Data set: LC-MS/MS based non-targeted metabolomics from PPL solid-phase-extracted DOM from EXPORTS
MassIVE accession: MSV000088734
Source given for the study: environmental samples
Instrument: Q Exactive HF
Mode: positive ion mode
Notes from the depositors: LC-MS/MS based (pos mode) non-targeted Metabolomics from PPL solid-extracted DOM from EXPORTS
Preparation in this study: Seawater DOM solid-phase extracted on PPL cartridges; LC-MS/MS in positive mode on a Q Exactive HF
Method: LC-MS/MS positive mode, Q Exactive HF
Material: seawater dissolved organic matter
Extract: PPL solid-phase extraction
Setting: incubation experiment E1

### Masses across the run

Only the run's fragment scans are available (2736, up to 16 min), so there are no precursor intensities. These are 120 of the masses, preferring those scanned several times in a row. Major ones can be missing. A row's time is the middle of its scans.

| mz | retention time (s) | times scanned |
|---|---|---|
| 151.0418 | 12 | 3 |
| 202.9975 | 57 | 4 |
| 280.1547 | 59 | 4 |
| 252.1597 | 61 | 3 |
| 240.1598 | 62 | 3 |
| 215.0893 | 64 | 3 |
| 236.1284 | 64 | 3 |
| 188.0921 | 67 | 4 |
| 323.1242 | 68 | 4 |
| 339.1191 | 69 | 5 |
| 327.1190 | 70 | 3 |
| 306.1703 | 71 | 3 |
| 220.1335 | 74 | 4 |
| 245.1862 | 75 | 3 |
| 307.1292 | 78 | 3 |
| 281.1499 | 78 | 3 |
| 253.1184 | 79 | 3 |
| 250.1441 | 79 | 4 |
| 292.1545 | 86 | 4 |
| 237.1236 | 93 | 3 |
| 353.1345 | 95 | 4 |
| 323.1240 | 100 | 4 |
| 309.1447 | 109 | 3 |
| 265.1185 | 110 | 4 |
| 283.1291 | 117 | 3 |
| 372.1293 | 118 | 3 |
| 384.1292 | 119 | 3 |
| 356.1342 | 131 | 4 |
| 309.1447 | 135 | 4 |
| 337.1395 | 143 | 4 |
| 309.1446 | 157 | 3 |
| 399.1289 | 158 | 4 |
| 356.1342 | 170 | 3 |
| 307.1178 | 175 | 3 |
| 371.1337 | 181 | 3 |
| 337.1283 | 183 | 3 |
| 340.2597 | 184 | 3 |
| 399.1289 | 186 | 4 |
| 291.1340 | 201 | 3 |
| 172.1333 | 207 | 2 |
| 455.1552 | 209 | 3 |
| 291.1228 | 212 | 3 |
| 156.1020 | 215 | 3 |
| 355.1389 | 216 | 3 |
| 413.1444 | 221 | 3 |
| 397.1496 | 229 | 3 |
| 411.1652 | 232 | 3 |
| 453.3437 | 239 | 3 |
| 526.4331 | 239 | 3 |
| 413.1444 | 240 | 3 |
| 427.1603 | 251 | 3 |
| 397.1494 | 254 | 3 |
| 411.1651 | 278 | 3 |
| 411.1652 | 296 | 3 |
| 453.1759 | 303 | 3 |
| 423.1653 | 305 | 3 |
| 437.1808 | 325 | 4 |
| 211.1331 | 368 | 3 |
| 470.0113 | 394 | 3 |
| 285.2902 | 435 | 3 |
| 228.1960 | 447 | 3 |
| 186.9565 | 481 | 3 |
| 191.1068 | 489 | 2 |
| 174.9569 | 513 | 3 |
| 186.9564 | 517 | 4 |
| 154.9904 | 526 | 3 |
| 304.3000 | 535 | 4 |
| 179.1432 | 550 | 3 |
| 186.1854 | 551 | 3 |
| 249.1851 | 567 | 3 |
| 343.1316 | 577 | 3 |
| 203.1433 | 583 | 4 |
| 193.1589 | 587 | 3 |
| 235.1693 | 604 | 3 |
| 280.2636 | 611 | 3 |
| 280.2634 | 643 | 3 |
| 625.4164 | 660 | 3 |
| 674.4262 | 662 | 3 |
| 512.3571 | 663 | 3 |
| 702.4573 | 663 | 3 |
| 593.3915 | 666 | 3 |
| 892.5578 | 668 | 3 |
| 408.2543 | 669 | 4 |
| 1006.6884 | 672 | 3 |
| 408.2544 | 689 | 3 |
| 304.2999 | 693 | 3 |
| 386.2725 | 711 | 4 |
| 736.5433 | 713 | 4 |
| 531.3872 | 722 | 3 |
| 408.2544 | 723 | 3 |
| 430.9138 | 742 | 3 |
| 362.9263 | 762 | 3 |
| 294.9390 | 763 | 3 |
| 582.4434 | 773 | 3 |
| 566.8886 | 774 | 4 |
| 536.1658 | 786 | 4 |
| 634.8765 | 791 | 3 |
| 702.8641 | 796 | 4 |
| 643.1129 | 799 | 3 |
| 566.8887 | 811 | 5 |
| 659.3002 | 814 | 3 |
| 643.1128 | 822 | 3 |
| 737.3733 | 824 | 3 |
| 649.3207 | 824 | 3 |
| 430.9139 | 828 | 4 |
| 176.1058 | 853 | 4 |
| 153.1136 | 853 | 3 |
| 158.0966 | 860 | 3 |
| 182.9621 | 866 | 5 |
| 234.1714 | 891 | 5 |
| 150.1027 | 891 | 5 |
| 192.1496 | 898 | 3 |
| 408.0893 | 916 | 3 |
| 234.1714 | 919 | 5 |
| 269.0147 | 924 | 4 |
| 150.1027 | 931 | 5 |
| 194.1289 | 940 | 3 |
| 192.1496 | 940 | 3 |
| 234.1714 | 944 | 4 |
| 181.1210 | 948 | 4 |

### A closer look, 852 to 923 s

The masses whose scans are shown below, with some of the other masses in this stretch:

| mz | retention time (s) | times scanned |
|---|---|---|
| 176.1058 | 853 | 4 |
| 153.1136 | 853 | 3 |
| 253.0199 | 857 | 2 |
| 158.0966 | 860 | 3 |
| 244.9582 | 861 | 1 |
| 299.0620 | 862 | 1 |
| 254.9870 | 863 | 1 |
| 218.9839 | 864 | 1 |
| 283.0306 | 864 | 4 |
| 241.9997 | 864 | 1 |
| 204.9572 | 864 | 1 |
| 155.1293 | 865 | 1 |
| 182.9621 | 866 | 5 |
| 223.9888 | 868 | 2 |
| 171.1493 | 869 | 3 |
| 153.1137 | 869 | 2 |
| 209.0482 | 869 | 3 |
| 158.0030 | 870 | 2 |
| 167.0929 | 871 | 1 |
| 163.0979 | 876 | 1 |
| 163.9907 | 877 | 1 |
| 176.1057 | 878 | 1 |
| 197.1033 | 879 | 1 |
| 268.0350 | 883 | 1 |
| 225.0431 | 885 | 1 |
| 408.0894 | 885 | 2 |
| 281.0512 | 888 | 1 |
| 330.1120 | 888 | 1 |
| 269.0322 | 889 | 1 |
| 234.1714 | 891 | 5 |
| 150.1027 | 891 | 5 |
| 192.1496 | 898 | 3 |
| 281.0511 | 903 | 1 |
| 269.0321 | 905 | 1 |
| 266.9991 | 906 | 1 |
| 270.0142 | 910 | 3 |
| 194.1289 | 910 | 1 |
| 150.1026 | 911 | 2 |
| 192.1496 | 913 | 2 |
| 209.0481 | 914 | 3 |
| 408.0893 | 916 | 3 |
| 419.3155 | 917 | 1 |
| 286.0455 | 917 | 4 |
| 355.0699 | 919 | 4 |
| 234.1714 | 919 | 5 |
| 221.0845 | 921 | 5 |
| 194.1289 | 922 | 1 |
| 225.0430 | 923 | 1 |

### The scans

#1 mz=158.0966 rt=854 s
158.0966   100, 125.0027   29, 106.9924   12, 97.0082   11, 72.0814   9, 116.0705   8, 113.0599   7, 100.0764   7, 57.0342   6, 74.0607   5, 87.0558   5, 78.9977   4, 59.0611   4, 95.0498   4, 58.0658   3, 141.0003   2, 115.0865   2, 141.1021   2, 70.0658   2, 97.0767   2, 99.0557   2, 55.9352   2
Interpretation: Low-mass fragments fit 70.0658 C4H8N+, 58.0658 C3H8N+. No formula scored well. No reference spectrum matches.

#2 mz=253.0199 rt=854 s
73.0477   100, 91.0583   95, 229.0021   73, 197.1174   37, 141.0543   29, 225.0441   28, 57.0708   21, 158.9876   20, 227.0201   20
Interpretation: Likely siloxane background ion. A better scan would help confirm this. Confidence 0.93.

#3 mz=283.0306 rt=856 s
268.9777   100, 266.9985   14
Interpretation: Likely inorganic or metal-containing ion. Confidence 0.80.

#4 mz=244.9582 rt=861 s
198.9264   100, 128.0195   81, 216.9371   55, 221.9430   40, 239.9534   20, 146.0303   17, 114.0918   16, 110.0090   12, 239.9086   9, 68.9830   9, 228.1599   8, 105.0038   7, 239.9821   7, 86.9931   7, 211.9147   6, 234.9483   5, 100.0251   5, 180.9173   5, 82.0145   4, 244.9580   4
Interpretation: Likely inorganic or metal-containing ion. Confidence 0.80.

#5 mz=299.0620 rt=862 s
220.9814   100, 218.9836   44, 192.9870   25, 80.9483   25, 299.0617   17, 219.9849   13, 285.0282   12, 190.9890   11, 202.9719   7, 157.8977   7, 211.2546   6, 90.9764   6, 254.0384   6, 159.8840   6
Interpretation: Likely inorganic or metal-containing ion. Confidence 0.80.

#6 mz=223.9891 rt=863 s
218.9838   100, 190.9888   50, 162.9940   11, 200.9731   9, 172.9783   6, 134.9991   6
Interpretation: Likely metal adduct ion. Confidence 0.58.

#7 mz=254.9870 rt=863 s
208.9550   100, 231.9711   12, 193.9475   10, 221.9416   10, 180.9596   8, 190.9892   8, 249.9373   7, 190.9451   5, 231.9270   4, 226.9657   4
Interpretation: Likely inorganic or metal-containing ion. Confidence 0.80.

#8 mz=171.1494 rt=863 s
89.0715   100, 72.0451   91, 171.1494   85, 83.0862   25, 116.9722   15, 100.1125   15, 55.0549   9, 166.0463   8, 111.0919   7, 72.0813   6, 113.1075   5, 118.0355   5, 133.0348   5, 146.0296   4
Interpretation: Likely formula C9H18N2O ([M+H]+, ion C9H19N2O+). Confidence 0.87.
Fragment ions:
- 55.0549 C4H7+
- 72.0451 C3H6NO+
- 72.0813 C4H10N+
- 83.0862 C6H11+
- 89.0715 C3H9N2O+
- 100.1125 C6H14N+
- 111.0919 C6H11N2+
- 113.1075 C6H13N2+
- 171.1494 C9H19N2O+ precursor
Possible structures for C9H18N2O [M+H]+ (probability):
- 3-Cyclohexyl-1,1-dimethylurea, CN(C)C(=O)NC1CCCCC1 0.14
- not listed 0.86

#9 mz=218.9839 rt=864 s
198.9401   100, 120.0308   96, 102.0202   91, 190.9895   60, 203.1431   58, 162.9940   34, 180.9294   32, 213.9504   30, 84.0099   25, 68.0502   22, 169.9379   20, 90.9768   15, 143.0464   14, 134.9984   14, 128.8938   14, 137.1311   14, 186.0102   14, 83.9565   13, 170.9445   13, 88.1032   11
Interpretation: Losses from the precursor: CO to 190.9895. No formula scored well. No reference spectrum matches.

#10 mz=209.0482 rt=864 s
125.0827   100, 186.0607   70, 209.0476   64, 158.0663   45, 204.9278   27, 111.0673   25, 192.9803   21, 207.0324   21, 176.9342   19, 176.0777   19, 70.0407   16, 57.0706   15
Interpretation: Likely inorganic or metal-containing ion. A better scan would help confirm this. Confidence 0.78.

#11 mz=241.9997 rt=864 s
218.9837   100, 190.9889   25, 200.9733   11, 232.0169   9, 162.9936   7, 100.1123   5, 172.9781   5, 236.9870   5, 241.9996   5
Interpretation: Likely inorganic or metal-containing ion. Confidence 0.80.

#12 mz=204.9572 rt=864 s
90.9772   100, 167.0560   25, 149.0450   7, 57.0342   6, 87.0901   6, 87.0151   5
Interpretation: No formula scored well. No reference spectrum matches.

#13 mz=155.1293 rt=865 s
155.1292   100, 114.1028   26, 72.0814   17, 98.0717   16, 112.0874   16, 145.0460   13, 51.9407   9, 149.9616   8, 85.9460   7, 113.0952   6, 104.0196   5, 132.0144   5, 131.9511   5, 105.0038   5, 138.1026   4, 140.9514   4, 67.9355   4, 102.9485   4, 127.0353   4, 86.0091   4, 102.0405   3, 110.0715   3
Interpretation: The ion is C7H15N4+. Confidence 0.99.
Fragment ions:
- 72.0814 C4H10N+
- 98.0717 C4H8N3+
- 110.0715 C5H8N3+
- 112.0874 C5H10N3+
- 114.1028 C5H12N3+
- 138.1026 C7H12N3+
- 155.1292 C7H15N4+ precursor

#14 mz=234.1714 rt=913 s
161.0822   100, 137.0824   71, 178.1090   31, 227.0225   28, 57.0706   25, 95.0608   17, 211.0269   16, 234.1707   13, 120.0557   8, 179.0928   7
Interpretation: Likely formula C12H19N5 ([M+H]+, ion C12H20N5+). Confidence 0.75.
Fragment ions:
- 57.0706 C4H9+
- 95.0608 C5H7N2+
- 120.0557 C6H6N3+
- 137.0824 C6H9N4+
- 161.0822 C8H9N4+
- 178.1090 C8H12N5+
- 234.1707 C12H20N5+ precursor

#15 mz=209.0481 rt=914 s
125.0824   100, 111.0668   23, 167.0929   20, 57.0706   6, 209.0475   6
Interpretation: Low-mass fragments fit 111.0668 C4H7N4+, 57.0706 C4H9+. No formula scored well. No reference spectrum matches.

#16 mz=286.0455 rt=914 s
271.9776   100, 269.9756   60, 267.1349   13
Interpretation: Likely inorganic or metal-containing ion. A better scan would help confirm this. Confidence 0.78.

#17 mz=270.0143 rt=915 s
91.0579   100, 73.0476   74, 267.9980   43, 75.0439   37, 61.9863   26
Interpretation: Likely siloxane background ion. A better scan would help confirm this. Confidence 0.93.

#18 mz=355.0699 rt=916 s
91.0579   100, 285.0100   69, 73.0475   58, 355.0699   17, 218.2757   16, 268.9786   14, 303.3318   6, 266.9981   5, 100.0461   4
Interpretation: Likely siloxane background ion. Confidence 0.95.

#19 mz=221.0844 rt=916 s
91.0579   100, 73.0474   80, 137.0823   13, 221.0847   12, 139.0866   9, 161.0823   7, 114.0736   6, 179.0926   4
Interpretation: Likely metal adduct ion. Confidence 0.97.

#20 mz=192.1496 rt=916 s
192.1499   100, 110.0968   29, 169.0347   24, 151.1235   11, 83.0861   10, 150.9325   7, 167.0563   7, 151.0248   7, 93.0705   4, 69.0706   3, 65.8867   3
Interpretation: Best ion formula, uncertain: C11H18N3+. Confidence 0.57.
Fragment ions:
- 69.0706 C5H9+
- 83.0861 C6H11+
- 93.0705 C7H9+
- 110.0968 C7H12N+
- 151.1235 C9H15N2+
- 192.1499 C11H18N3+ precursor
Possible structures for C11H17N3 [M+H]+ (probability):
- 2-cyclohexyl-4,6-dimethyl-1,3,5-triazine, Cc1nc(C)nc(C2CCCCC2)n1 0.14
- not listed 0.86

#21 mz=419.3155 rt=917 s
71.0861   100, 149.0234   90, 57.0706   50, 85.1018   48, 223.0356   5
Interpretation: Likely formula C26H42O4 ([M+H]+, ion C26H43O4+). Confidence 0.98.
Fragment ions:
- 57.0706 C4H9+
- 71.0861 C5H11+
- 85.1018 C6H13+
- 149.0234 C8H5O3+

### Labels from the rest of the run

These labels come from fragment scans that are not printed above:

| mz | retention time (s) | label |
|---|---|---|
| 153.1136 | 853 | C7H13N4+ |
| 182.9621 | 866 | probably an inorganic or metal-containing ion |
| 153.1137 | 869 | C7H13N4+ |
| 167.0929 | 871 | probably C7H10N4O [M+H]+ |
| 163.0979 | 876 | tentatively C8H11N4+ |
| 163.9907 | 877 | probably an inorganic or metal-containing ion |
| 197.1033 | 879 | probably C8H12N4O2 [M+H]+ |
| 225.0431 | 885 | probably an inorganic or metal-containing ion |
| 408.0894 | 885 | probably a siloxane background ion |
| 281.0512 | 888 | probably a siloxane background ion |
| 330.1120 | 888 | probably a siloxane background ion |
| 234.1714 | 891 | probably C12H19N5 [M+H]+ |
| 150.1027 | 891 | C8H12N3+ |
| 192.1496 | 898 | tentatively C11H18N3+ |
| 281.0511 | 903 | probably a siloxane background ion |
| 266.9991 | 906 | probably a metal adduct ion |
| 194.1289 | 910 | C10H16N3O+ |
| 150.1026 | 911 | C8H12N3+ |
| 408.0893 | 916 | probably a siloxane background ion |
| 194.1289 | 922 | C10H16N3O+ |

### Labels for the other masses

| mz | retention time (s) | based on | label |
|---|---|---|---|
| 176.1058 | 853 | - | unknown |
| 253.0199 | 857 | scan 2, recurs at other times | probably a siloxane background ion (perhaps background, or a peak's tail) |
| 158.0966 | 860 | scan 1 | unknown |
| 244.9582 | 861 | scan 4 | probably an inorganic or metal-containing ion |
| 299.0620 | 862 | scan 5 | probably an inorganic or metal-containing ion |
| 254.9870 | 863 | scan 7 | probably an inorganic or metal-containing ion |
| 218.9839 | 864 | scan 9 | unknown |
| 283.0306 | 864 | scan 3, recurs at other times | probably an inorganic or metal-containing ion (perhaps background, or a peak's tail) |
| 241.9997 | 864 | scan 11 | probably an inorganic or metal-containing ion |
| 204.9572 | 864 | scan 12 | unknown |
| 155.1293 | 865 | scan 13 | C7H15N4+ |
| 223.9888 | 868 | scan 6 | probably a metal adduct ion |
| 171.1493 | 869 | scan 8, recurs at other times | probably C9H18N2O [M+H]+ (perhaps background, or a peak's tail) |
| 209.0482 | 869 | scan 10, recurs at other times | probably an inorganic or metal-containing ion (perhaps background, or a peak's tail) |
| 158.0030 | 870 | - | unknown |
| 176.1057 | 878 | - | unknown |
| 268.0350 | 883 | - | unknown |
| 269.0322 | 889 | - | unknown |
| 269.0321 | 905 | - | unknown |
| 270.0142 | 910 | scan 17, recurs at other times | probably a siloxane background ion (perhaps background, or a peak's tail) |
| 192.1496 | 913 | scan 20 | tentatively C11H18N3+ |
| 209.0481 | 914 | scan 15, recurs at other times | unknown (perhaps background, or a peak's tail) |
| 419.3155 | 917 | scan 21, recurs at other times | probably C26H42O4 [M+H]+ (perhaps background, or a peak's tail) |
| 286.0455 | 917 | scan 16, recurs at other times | probably an inorganic or metal-containing ion (perhaps background, or a peak's tail) |
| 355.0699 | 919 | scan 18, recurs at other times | probably a siloxane background ion (perhaps background, or a peak's tail) |
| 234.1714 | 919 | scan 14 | probably C12H19N5 [M+H]+ |
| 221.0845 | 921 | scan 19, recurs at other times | probably a metal adduct ion (perhaps background, or a peak's tail) |
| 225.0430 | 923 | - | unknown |